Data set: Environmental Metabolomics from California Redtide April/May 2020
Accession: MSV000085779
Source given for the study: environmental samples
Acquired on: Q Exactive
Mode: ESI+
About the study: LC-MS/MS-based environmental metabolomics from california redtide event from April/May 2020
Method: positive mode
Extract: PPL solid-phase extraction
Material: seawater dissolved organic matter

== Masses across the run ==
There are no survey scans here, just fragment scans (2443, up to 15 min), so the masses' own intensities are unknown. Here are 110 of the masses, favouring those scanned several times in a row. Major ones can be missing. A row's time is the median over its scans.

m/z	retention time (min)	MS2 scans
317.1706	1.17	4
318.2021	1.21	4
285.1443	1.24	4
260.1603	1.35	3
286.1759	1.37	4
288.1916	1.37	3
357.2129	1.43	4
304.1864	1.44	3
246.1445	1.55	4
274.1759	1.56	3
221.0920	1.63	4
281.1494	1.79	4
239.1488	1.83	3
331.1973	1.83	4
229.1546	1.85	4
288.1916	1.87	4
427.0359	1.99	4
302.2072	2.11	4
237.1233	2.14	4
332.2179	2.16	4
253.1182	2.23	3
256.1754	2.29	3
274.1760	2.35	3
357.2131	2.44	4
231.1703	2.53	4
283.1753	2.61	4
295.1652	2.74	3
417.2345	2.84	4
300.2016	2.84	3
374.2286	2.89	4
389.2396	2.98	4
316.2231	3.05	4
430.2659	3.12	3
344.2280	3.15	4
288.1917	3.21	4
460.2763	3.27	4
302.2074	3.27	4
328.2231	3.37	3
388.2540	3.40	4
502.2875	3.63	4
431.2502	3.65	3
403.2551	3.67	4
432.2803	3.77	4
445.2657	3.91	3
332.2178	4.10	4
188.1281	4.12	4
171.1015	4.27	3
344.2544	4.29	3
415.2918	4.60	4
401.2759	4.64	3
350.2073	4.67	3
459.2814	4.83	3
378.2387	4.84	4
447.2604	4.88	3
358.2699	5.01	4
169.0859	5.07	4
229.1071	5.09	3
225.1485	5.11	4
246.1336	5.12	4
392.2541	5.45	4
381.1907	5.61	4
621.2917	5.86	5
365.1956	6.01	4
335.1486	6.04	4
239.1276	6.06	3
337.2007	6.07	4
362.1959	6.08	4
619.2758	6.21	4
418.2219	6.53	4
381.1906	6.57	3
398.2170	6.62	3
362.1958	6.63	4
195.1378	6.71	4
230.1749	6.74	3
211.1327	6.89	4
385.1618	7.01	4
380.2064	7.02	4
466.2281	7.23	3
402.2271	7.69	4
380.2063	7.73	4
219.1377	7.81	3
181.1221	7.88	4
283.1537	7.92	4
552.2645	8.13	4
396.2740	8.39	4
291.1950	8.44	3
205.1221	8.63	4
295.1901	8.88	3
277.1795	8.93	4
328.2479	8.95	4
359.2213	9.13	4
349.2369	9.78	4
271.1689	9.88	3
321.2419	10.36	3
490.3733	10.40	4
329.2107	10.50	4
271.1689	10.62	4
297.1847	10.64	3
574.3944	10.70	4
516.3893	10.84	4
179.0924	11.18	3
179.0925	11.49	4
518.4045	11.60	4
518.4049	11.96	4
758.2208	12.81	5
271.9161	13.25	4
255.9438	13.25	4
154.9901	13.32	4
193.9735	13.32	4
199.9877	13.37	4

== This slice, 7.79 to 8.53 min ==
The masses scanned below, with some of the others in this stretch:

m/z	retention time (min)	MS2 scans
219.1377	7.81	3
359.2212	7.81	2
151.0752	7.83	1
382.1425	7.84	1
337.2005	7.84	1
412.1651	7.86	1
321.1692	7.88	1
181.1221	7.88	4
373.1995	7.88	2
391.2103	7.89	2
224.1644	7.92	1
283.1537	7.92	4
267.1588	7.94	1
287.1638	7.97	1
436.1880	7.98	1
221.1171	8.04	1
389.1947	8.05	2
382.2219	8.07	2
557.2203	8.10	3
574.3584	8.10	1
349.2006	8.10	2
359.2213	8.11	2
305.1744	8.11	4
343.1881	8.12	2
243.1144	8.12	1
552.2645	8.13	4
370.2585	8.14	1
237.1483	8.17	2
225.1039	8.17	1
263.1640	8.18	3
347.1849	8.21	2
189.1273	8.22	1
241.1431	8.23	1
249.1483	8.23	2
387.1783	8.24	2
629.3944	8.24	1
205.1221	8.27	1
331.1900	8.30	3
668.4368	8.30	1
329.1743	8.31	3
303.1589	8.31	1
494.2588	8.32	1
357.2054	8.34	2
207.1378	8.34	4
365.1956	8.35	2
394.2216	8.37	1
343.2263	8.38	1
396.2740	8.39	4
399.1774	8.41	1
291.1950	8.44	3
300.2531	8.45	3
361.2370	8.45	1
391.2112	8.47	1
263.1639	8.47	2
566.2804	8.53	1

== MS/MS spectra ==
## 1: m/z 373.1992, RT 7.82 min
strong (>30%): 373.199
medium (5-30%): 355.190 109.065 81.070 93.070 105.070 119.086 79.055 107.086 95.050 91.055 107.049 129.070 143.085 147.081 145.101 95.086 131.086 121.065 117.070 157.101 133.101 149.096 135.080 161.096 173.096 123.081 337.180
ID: Ion formula C22H29O5+; adduct and structure open. Estimated probability 1.00.
Annotated peaks: 79.055 C6H7+ | 81.070 C6H9+ | 91.055 C7H7+ | 93.070 C7H9+ | 95.050 C6H7O+ | 95.086 C7H11+ | 105.070 C8H9+ | 107.049 C7H7O+ | 107.086 C8H11+ | 109.065 C7H9O+ | 117.070 C9H9+ | 119.086 C9H11+ | 121.065 C8H9O+ | 123.081 C8H11O+ | 129.070 C10H9+ | 131.086 C10H11+ | 133.101 C10H13+ | 135.080 C9H11O+ | 143.085 C11H11+ | 145.101 C11H13+ | 147.081 C10H11O+ | 149.096 C10H13O+ | 157.101 C12H13+ | 161.096 C11H13O+ | 173.096 C12H13O+ | 337.180 C22H25O3+ | 355.190 C22H27O4+ | 373.199 C22H29O5+ (precursor)

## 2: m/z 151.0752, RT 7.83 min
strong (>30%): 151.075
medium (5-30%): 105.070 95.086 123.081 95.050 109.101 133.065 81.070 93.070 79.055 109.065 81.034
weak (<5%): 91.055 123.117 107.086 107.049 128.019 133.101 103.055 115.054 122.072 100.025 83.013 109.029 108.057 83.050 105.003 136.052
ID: Ion formula C9H11O2+; adduct and structure open. Estimated probability 1.00.
Annotated peaks: 79.055 C6H7+ | 81.034 C5H5O+ | 81.070 C6H9+ | 91.055 C7H7+ | 93.070 C7H9+ | 95.050 C6H7O+ | 95.086 C7H11+ | 103.055 C8H7+ | 105.070 C8H9+ | 107.049 C7H7O+ | 107.086 C8H11+ | 109.065 C7H9O+ | 115.054 C9H7+ | 123.081 C8H11O+ | 133.065 C9H9O+ | 151.075 C9H11O2+ (precursor)

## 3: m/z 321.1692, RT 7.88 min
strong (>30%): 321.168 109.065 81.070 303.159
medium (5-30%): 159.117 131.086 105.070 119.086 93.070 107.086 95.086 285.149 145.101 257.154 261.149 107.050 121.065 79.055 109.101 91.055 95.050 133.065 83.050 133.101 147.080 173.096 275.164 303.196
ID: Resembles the [M+H-H2O]+ spectrum of artemisinin (CC1CCC2C(C)C(=O)OC3OC4(C)CCC1C32OO4, m/z 265.1434); the precursor differs by +C3H4O. Ion formula C18H25O5+. The formula is firmer than the structure.
Annotated peaks: 79.055 C6H7+ | 81.070 C6H9+ | 91.055 C7H7+ | 93.070 C7H9+ | 95.050 C6H7O+ | 95.086 C7H11+ | 105.070 C8H9+ | 107.086 C8H11+ | 109.065 C7H9O+ | 119.086 C9H11+ | 121.065 C8H9O+ | 131.086 C10H11+ | 133.065 C9H9O+ | 133.101 C10H13+ | 145.101 C11H13+ | 147.080 C10H11O+ | 159.117 C12H15+ | 173.096 C12H13O+ | 257.154 C17H21O2+ | 261.149 C16H21O3+ | 275.164 C17H23O3+ | 285.149 C18H21O3+ | 303.159 C18H23O4+ | 321.168 C18H25O5+ (precursor)

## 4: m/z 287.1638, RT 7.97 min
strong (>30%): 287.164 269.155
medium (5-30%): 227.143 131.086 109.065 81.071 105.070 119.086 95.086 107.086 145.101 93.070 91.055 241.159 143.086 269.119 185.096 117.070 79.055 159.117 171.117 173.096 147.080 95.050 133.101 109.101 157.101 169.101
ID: Ion formula C18H23O3+; adduct and structure open. Estimated probability 1.00.
Annotated peaks: 79.055 C6H7+ | 81.071 C6H9+ | 91.055 C7H7+ | 93.070 C7H9+ | 95.050 C6H7O+ | 95.086 C7H11+ | 105.070 C8H9+ | 107.086 C8H11+ | 109.065 C7H9O+ | 109.101 C8H13+ | 117.070 C9H9+ | 119.086 C9H11+ | 131.086 C10H11+ | 133.101 C10H13+ | 143.086 C11H11+ | 145.101 C11H13+ | 147.080 C10H11O+ | 157.101 C12H13+ | 159.117 C12H15+ | 169.101 C13H13+ | 171.117 C13H15+ | 173.096 C12H13O+ | 185.096 C13H13O+ | 227.143 C16H19O+ | 241.159 C17H21O+ | 287.164 C18H23O3+ (precursor)

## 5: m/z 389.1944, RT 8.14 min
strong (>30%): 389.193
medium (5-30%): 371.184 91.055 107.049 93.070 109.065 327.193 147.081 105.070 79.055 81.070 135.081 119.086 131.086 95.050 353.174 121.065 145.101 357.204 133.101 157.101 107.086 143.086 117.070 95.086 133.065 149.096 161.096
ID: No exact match. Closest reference: Atranone B, COC1=C(C(C)C)C2CC=C(C)C3OC(C)(O)C4C(=O)OC(=C(C)CCC2(C)OC1=O)C34 ([M+H]+ 447.2377), shifted by -58.0419 (-C3H6O). Ion C22H29O6+, neutral C22H28O6. The formula is firmer than the structure.
Annotated peaks: 79.055 C6H7+ | 81.070 C6H9+ | 91.055 C7H7+ | 93.070 C7H9+ | 95.050 C6H7O+ | 95.086 C7H11+ | 105.070 C8H9+ | 107.086 C8H11+ | 109.065 C7H9O+ | 117.070 C9H9+ | 119.086 C9H11+ | 121.065 C8H9O+ | 131.086 C10H11+ | 133.101 C10H13+ | 135.081 C9H11O+ | 143.086 C11H11+ | 145.101 C11H13+ | 147.081 C10H11O+ | 149.096 C10H13O+ | 157.101 C12H13+ | 161.096 C11H13O+ | 389.193 C22H29O6+ (precursor)

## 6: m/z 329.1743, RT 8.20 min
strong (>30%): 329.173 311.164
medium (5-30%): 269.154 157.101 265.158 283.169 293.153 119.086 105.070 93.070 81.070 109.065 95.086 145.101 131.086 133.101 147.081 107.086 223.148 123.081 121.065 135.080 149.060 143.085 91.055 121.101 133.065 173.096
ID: Ion formula C20H25O4+; adduct and structure open. Estimated probability 1.00.
Annotated peaks: 81.070 C6H9+ | 91.055 C7H7+ | 93.070 C7H9+ | 95.086 C7H11+ | 105.070 C8H9+ | 107.086 C8H11+ | 109.065 C7H9O+ | 119.086 C9H11+ | 121.065 C8H9O+ | 121.101 C9H13+ | 123.081 C8H11O+ | 131.086 C10H11+ | 133.065 C9H9O+ | 133.101 C10H13+ | 135.080 C9H11O+ | 143.085 C11H11+ | 145.101 C11H13+ | 147.081 C10H11O+ | 149.060 C9H9O2+ | 157.101 C12H13+ | 173.096 C12H13O+ | 223.148 C17H19+ | 265.158 C19H21O+ | 269.154 C18H21O2+ | 283.169 C19H23O2+ | 293.153 C20H21O2+ | 311.164 C20H23O3+ | 329.173 C20H25O4+ (precursor)

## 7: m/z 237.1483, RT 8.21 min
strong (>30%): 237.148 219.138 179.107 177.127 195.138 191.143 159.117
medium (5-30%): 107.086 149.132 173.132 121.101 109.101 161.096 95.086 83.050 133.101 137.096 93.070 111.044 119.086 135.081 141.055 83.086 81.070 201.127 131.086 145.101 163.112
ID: Ion C14H21O3+, likely [M+H]+ of C14H20O3; structure open. Estimated probability 0.77.
Annotated peaks: 81.070 C6H9+ | 83.050 C5H7O+ | 83.086 C6H11+ | 93.070 C7H9+ | 95.086 C7H11+ | 107.086 C8H11+ | 109.101 C8H13+ | 111.044 C6H7O2+ | 119.086 C9H11+ | 121.101 C9H13+ | 131.086 C10H11+ | 133.101 C10H13+ | 135.081 C9H11O+ | 137.096 C9H13O+ | 141.055 C7H9O3+ | 145.101 C11H13+ | 149.132 C11H17+ | 159.117 C12H15+ | 161.096 C11H13O+ | 163.112 C11H15O+ | 173.132 C13H17+ | 177.127 C12H17O+ | 179.107 C11H15O2+ | 191.143 C13H19O+ | 195.138 C12H19O2+ | 201.127 C14H17O+ | 219.138 C14H19O2+ | 237.148 C14H21O3+ (precursor)

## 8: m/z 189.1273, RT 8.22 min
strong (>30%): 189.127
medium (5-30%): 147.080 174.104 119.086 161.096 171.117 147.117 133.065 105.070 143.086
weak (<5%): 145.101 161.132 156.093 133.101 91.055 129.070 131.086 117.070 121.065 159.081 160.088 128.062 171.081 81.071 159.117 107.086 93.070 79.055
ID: Ion formula C13H17O+; adduct and structure open. Estimated probability 1.00.
Annotated peaks: 79.055 C6H7+ | 81.071 C6H9+ | 91.055 C7H7+ | 93.070 C7H9+ | 105.070 C8H9+ | 107.086 C8H11+ | 117.070 C9H9+ | 119.086 C9H11+ | 121.065 C8H9O+ | 129.070 C10H9+ | 131.086 C10H11+ | 133.065 C9H9O+ | 133.101 C10H13+ | 143.086 C11H11+ | 145.101 C11H13+ | 147.080 C10H11O+ | 147.117 C11H15+ | 156.093 C12H12+• | 159.081 C11H11O+ | 159.117 C12H15+ | 160.088 C11H12O+• | 161.096 C11H13O+ | 161.132 C12H17+ | 171.117 C13H15+ | 174.104 C12H14O+• | 189.127 C13H17O+ (precursor)

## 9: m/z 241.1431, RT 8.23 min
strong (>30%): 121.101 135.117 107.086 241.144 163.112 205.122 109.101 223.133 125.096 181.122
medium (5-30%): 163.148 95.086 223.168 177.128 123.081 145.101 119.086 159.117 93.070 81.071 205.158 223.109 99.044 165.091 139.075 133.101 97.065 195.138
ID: Ion C13H21O4+, likely [M+H]+ of C13H20O4; structure open. Estimated probability 0.94.
Annotated peaks: 81.071 C6H9+ | 93.070 C7H9+ | 95.086 C7H11+ | 97.065 C6H9O+ | 99.044 C5H7O2+ | 107.086 C8H11+ | 109.101 C8H13+ | 119.086 C9H11+ | 121.101 C9H13+ | 123.081 C8H11O+ | 125.096 C8H13O+ | 133.101 C10H13+ | 135.117 C10H15+ | 139.075 C8H11O2+ | 145.101 C11H13+ | 159.117 C12H15+ | 163.112 C11H15O+ | 163.148 C12H19+ | 165.091 C10H13O2+ | 177.128 C12H17O+ | 181.122 C11H17O2+ | 195.138 C12H19O2+ | 205.122 C13H17O2+ | 223.133 C13H19O3+ | 241.144 C13H21O4+ (precursor)

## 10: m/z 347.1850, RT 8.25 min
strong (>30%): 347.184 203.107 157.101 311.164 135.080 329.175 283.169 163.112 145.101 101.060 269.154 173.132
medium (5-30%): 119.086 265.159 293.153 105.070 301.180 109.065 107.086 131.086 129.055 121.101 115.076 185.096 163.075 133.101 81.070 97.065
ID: Ion formula C20H27O5+; adduct and structure open. Estimated probability 1.00.
Annotated peaks: 81.070 C6H9+ | 97.065 C6H9O+ | 101.060 C5H9O2+ | 105.070 C8H9+ | 107.086 C8H11+ | 109.065 C7H9O+ | 115.076 C6H11O2+ | 119.086 C9H11+ | 121.101 C9H13+ | 129.055 C6H9O3+ | 131.086 C10H11+ | 133.101 C10H13+ | 135.080 C9H11O+ | 145.101 C11H13+ | 157.101 C12H13+ | 163.075 C10H11O2+ | 163.112 C11H15O+ | 173.132 C13H17+ | 185.096 C13H13O+ | 203.107 C13H15O2+ | 265.159 C19H21O+ | 269.154 C18H21O2+ | 283.169 C19H23O2+ | 293.153 C20H21O2+ | 301.180 C19H25O3+ | 311.164 C20H23O3+ | 329.175 C20H25O4+ | 347.184 C20H27O5+ (precursor)

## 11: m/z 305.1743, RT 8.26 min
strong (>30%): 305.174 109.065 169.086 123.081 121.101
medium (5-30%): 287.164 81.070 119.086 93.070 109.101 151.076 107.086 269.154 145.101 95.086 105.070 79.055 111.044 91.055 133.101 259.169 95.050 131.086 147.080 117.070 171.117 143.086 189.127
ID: Ion formula C18H25O4+; adduct and structure open. Estimated probability 1.00.
Annotated peaks: 79.055 C6H7+ | 81.070 C6H9+ | 91.055 C7H7+ | 93.070 C7H9+ | 95.050 C6H7O+ | 95.086 C7H11+ | 105.070 C8H9+ | 107.086 C8H11+ | 109.065 C7H9O+ | 109.101 C8H13+ | 111.044 C6H7O2+ | 117.070 C9H9+ | 119.086 C9H11+ | 121.101 C9H13+ | 123.081 C8H11O+ | 131.086 C10H11+ | 133.101 C10H13+ | 143.086 C11H11+ | 145.101 C11H13+ | 147.080 C10H11O+ | 151.076 C9H11O2+ | 169.086 C9H13O3+ | 171.117 C13H15+ | 189.127 C13H17O+ | 259.169 C17H23O2+ | 269.154 C18H21O2+ | 287.164 C18H23O3+ | 305.174 C18H25O4+ (precursor)

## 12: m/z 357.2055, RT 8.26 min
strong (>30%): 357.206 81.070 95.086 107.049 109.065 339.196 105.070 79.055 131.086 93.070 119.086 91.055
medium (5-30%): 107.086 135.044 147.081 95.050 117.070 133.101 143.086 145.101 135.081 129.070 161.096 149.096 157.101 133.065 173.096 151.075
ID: Ion formula C22H29O4+; adduct and structure open. Estimated probability 1.00.
Annotated peaks: 79.055 C6H7+ | 81.070 C6H9+ | 91.055 C7H7+ | 93.070 C7H9+ | 95.050 C6H7O+ | 95.086 C7H11+ | 105.070 C8H9+ | 107.049 C7H7O+ | 107.086 C8H11+ | 109.065 C7H9O+ | 117.070 C9H9+ | 119.086 C9H11+ | 129.070 C10H9+ | 131.086 C10H11+ | 133.065 C9H9O+ | 133.101 C10H13+ | 135.044 C8H7O2+ | 135.081 C9H11O+ | 143.086 C11H11+ | 145.101 C11H13+ | 147.081 C10H11O+ | 149.096 C10H13O+ | 151.075 C9H11O2+ | 157.101 C12H13+ | 161.096 C11H13O+ | 173.096 C12H13O+ | 339.196 C22H27O3+ | 357.206 C22H29O4+ (precursor)

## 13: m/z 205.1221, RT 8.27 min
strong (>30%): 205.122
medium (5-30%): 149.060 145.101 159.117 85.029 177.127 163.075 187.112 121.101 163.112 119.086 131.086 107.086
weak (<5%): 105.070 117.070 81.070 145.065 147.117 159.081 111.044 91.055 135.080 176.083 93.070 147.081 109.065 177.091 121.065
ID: Ion formula C13H17O2+; adduct and structure open. Estimated probability 1.00.
Annotated peaks: 81.070 C6H9+ | 85.029 C4H5O2+ | 91.055 C7H7+ | 93.070 C7H9+ | 105.070 C8H9+ | 107.086 C8H11+ | 109.065 C7H9O+ | 111.044 C6H7O2+ | 117.070 C9H9+ | 119.086 C9H11+ | 121.065 C8H9O+ | 121.101 C9H13+ | 131.086 C10H11+ | 135.080 C9H11O+ | 145.065 C10H9O+ | 145.101 C11H13+ | 147.081 C10H11O+ | 147.117 C11H15+ | 149.060 C9H9O2+ | 159.081 C11H11O+ | 159.117 C12H15+ | 163.075 C10H11O2+ | 163.112 C11H15O+ | 176.083 C11H12O2+• | 177.091 C11H13O2+ | 177.127 C12H17O+ | 187.112 C13H15O+ | 205.122 C13H17O2+ (precursor)

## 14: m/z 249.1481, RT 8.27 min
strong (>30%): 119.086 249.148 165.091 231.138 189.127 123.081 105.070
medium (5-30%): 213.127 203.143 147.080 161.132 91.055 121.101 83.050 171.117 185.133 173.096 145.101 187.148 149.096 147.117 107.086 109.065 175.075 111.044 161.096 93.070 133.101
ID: Ion C15H21O3+, likely [M+H]+ of C15H20O3; structure open. Estimated probability 0.78.
Annotated peaks: 83.050 C5H7O+ | 91.055 C7H7+ | 93.070 C7H9+ | 105.070 C8H9+ | 107.086 C8H11+ | 109.065 C7H9O+ | 111.044 C6H7O2+ | 119.086 C9H11+ | 121.101 C9H13+ | 123.081 C8H11O+ | 133.101 C10H13+ | 145.101 C11H13+ | 147.080 C10H11O+ | 147.117 C11H15+ | 149.096 C10H13O+ | 161.096 C11H13O+ | 161.132 C12H17+ | 165.091 C10H13O2+ | 171.117 C13H15+ | 173.096 C12H13O+ | 175.075 C11H11O2+ | 185.133 C14H17+ | 187.148 C14H19+ | 189.127 C13H17O+ | 203.143 C14H19O+ | 213.127 C15H17O+ | 231.138 C15H19O2+ | 249.148 C15H21O3+ (precursor)

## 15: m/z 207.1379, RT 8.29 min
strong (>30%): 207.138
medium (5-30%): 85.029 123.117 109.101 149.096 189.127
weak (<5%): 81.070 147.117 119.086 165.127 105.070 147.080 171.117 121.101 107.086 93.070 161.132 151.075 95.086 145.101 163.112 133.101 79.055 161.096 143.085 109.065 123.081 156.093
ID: Ion formula C13H19O2+; adduct and structure open. Estimated probability 0.99.
Annotated peaks: 79.055 C6H7+ | 81.070 C6H9+ | 85.029 C4H5O2+ | 93.070 C7H9+ | 95.086 C7H11+ | 105.070 C8H9+ | 107.086 C8H11+ | 109.065 C7H9O+ | 109.101 C8H13+ | 119.086 C9H11+ | 121.101 C9H13+ | 123.081 C8H11O+ | 123.117 C9H15+ | 133.101 C10H13+ | 143.085 C11H11+ | 145.101 C11H13+ | 147.080 C10H11O+ | 147.117 C11H15+ | 149.096 C10H13O+ | 151.075 C9H11O2+ | 161.096 C11H13O+ | 161.132 C12H17+ | 163.112 C11H15O+ | 165.127 C11H17O+ | 171.117 C13H15+ | 189.127 C13H17O+ | 207.138 C13H19O2+ (precursor)

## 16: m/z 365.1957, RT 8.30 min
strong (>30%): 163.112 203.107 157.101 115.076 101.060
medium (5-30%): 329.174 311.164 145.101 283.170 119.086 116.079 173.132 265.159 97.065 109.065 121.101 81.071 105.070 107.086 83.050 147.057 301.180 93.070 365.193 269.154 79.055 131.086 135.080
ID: Ion C20H29O6+, likely [M+H]+ of C20H28O6; structure open. Estimated probability 0.71.
Annotated peaks: 79.055 C6H7+ | 81.071 C6H9+ | 83.050 C5H7O+ | 93.070 C7H9+ | 97.065 C6H9O+ | 101.060 C5H9O2+ | 105.070 C8H9+ | 107.086 C8H11+ | 109.065 C7H9O+ | 115.076 C6H11O2+ | 119.086 C9H11+ | 121.101 C9H13+ | 131.086 C10H11+ | 135.080 C9H11O+ | 145.101 C11H13+ | 157.101 C12H13+ | 163.112 C11H15O+ | 173.132 C13H17+ | 203.107 C13H15O2+ | 265.159 C19H21O+ | 269.154 C18H21O2+ | 283.170 C19H23O2+ | 301.180 C19H25O3+ | 311.164 C20H23O3+ | 329.174 C20H25O4+ | 365.193 C20H29O6+ (precursor)

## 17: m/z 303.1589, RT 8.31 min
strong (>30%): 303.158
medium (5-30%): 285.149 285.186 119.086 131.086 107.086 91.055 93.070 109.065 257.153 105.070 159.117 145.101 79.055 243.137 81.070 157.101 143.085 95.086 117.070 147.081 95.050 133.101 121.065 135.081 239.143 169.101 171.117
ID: Ion formula C18H23O4+; adduct and structure open. Estimated probability 1.00.
Annotated peaks: 79.055 C6H7+ | 81.070 C6H9+ | 91.055 C7H7+ | 93.070 C7H9+ | 95.050 C6H7O+ | 95.086 C7H11+ | 105.070 C8H9+ | 107.086 C8H11+ | 109.065 C7H9O+ | 117.070 C9H9+ | 119.086 C9H11+ | 121.065 C8H9O+ | 131.086 C10H11+ | 133.101 C10H13+ | 135.081 C9H11O+ | 143.085 C11H11+ | 145.101 C11H13+ | 147.081 C10H11O+ | 157.101 C12H13+ | 159.117 C12H15+ | 169.101 C13H13+ | 171.117 C13H15+ | 239.143 C17H19O+ | 243.137 C16H19O2+ | 257.153 C17H21O2+ | 285.149 C18H21O3+ | 303.158 C18H23O4+ (precursor)

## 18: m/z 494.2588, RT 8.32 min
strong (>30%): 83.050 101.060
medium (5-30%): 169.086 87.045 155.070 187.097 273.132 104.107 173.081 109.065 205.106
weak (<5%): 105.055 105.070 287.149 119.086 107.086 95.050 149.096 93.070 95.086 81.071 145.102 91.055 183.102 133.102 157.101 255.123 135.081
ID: Ion formula C22H40NO11+; adduct and structure open. Estimated probability 0.99. Class: Carboxylic acids and derivatives.
Annotated peaks: 83.050 C5H7O+ | 87.045 C4H7O2+ | 101.060 C5H9O2+ | 105.055 C4H9O3+ | 105.070 C8H9+ | 109.065 C7H9O+ | 119.086 C9H11+ | 155.070 C8H11O3+ | 169.086 C9H13O3+ | 173.081 C8H13O4+ | 187.097 C9H15O4+ | 205.106 C9H17O5+ | 287.149 C14H23O6+

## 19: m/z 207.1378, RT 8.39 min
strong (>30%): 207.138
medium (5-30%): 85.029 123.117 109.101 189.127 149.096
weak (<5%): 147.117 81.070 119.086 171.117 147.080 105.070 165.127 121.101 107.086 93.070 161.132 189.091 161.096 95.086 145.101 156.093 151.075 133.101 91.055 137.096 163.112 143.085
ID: Ion formula C13H19O2+; adduct and structure open. Estimated probability 0.99.
Annotated peaks: 81.070 C6H9+ | 85.029 C4H5O2+ | 91.055 C7H7+ | 93.070 C7H9+ | 95.086 C7H11+ | 105.070 C8H9+ | 107.086 C8H11+ | 109.101 C8H13+ | 119.086 C9H11+ | 121.101 C9H13+ | 123.117 C9H15+ | 133.101 C10H13+ | 137.096 C9H13O+ | 143.085 C11H11+ | 145.101 C11H13+ | 147.080 C10H11O+ | 147.117 C11H15+ | 149.096 C10H13O+ | 151.075 C9H11O2+ | 161.096 C11H13O+ | 161.132 C12H17+ | 163.112 C11H15O+ | 165.127 C11H17O+ | 171.117 C13H15+ | 189.127 C13H17O+ | 207.138 C13H19O2+ (precursor)

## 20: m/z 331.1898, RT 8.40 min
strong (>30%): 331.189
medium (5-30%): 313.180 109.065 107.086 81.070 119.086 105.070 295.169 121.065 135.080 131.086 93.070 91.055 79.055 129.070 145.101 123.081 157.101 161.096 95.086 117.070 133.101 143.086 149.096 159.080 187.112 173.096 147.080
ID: Ion formula C20H27O4+; adduct and structure open. Estimated probability 0.99.
Annotated peaks: 79.055 C6H7+ | 81.070 C6H9+ | 91.055 C7H7+ | 93.070 C7H9+ | 95.086 C7H11+ | 105.070 C8H9+ | 107.086 C8H11+ | 109.065 C7H9O+ | 117.070 C9H9+ | 119.086 C9H11+ | 121.065 C8H9O+ | 123.081 C8H11O+ | 129.070 C10H9+ | 131.086 C10H11+ | 133.101 C10H13+ | 135.080 C9H11O+ | 143.086 C11H11+ | 145.101 C11H13+ | 147.080 C10H11O+ | 149.096 C10H13O+ | 157.101 C12H13+ | 159.080 C11H11O+ | 161.096 C11H13O+ | 173.096 C12H13O+ | 187.112 C13H15O+ | 295.169 C20H23O2+ | 313.180 C20H25O3+ | 331.189 C20H27O4+ (precursor)

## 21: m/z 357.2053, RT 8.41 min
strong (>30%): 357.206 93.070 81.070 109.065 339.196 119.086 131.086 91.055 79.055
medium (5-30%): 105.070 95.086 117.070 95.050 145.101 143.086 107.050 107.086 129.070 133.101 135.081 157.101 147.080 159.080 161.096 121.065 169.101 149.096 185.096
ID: Ion formula C22H29O4+; adduct and structure open. Estimated probability 0.94.
Annotated peaks: 79.055 C6H7+ | 81.070 C6H9+ | 91.055 C7H7+ | 93.070 C7H9+ | 95.050 C6H7O+ | 95.086 C7H11+ | 105.070 C8H9+ | 107.050 C7H7O+ | 107.086 C8H11+ | 109.065 C7H9O+ | 117.070 C9H9+ | 119.086 C9H11+ | 121.065 C8H9O+ | 129.070 C10H9+ | 131.086 C10H11+ | 133.101 C10H13+ | 135.081 C9H11O+ | 143.086 C11H11+ | 145.101 C11H13+ | 147.080 C10H11O+ | 149.096 C10H13O+ | 157.101 C12H13+ | 159.080 C11H11O+ | 161.096 C11H13O+ | 169.101 C13H13+ | 185.096 C13H13O+ | 339.196 C22H27O3+ | 357.206 C22H29O4+ (precursor)

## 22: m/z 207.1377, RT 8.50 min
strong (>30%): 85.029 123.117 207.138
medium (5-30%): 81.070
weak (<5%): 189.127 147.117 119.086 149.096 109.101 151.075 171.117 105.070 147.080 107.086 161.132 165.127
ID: Ion formula C13H19O2+; adduct and structure open. Estimated probability 1.00.
Annotated peaks: 81.070 C6H9+ | 85.029 C4H5O2+ | 123.117 C9H15+ | 147.117 C11H15+ | 189.127 C13H17O+ | 207.138 C13H19O2+ (precursor)

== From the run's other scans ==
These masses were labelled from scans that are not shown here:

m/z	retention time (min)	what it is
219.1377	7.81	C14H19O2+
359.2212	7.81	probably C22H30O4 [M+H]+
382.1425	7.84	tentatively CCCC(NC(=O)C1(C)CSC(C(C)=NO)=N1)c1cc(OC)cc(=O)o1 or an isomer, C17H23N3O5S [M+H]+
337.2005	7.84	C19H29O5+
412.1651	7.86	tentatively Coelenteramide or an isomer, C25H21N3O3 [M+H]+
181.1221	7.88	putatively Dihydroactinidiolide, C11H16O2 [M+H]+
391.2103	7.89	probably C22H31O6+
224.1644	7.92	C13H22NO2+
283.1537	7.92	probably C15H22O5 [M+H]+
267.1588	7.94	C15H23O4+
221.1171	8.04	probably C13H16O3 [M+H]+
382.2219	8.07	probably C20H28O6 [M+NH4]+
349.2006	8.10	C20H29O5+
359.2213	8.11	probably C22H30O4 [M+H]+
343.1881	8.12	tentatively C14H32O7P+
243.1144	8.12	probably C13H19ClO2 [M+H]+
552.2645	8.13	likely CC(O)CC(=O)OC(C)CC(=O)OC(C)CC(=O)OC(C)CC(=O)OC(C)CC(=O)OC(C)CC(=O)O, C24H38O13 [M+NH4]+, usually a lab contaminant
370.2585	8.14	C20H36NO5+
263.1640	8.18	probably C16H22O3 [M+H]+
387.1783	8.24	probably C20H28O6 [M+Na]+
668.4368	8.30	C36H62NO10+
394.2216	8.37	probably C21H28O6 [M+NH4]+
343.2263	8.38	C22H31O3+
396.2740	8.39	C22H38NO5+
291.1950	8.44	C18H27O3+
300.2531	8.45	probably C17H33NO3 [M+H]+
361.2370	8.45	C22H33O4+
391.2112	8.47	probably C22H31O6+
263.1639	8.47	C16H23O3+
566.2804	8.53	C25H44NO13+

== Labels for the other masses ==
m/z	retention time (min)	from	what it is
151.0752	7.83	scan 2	C9H11O2+
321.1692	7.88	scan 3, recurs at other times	C18H25O5+ (perhaps background, or a peak's tail)
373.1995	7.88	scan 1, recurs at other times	C22H29O5+ (perhaps background, or a peak's tail)
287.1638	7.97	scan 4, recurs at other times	C18H23O3+ (perhaps background, or a peak's tail)
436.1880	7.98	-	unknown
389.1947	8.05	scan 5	probably C22H28O6 [M+H]+
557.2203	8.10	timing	probably [M+Na]+ of the molecule that gives 552.2645 (C24H38O13), usually a lab contaminant
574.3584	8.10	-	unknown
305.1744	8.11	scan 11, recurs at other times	C18H25O4+ (perhaps background, or a peak's tail)
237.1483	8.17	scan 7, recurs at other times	probably C14H20O3 [M+H]+ (perhaps background, or a peak's tail)
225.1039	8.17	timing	probably [M+H-H2O]+ of the molecule that gives 243.1144 (C13H19ClO2)
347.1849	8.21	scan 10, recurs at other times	C20H27O5+ (perhaps background, or a peak's tail)
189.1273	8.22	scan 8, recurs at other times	C13H17O+ (perhaps background, or a peak's tail)
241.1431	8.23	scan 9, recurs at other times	probably C13H20O4 [M+H]+ (perhaps background, or a peak's tail)
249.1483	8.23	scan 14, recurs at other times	probably C15H20O3 [M+H]+ (perhaps background, or a peak's tail)
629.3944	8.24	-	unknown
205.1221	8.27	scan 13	C13H17O2+
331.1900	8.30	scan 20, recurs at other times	C20H27O4+ (perhaps background, or a peak's tail)
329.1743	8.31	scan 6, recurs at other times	C20H25O4+ (perhaps background, or a peak's tail)
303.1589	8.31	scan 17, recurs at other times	C18H23O4+ (perhaps background, or a peak's tail)
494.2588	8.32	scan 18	C22H40NO11+
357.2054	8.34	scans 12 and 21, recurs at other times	C22H29O4+ (perhaps background, or a peak's tail)
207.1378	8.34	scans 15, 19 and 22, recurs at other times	C13H19O2+ (perhaps background, or a peak's tail)
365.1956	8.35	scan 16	probably C20H28O6 [M+H]+
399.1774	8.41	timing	probably [M+Na]+ of the molecule that gives 394.2216 (C21H28O6)

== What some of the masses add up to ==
- At 8.12 min, 2 masses probably come from one molecule, C13H19ClO2: 243.1144 [M+H]+ and 225.1039 [M+H-H2O]+.
- At 8.13 min, 2 masses probably come from one molecule, likely CC(O)CC(=O)OC(C)CC(=O)OC(C)CC(=O)OC(C)CC(=O)OC(C)CC(=O)OC(C)CC(=O)O (C24H38O13), usually a lab contaminant: 552.2645 [M+NH4]+ and 557.2203 [M+Na]+.
- At 8.37 min, 2 masses probably come from one molecule, C21H28O6: 394.2216 [M+NH4]+ and 399.1774 [M+Na]+.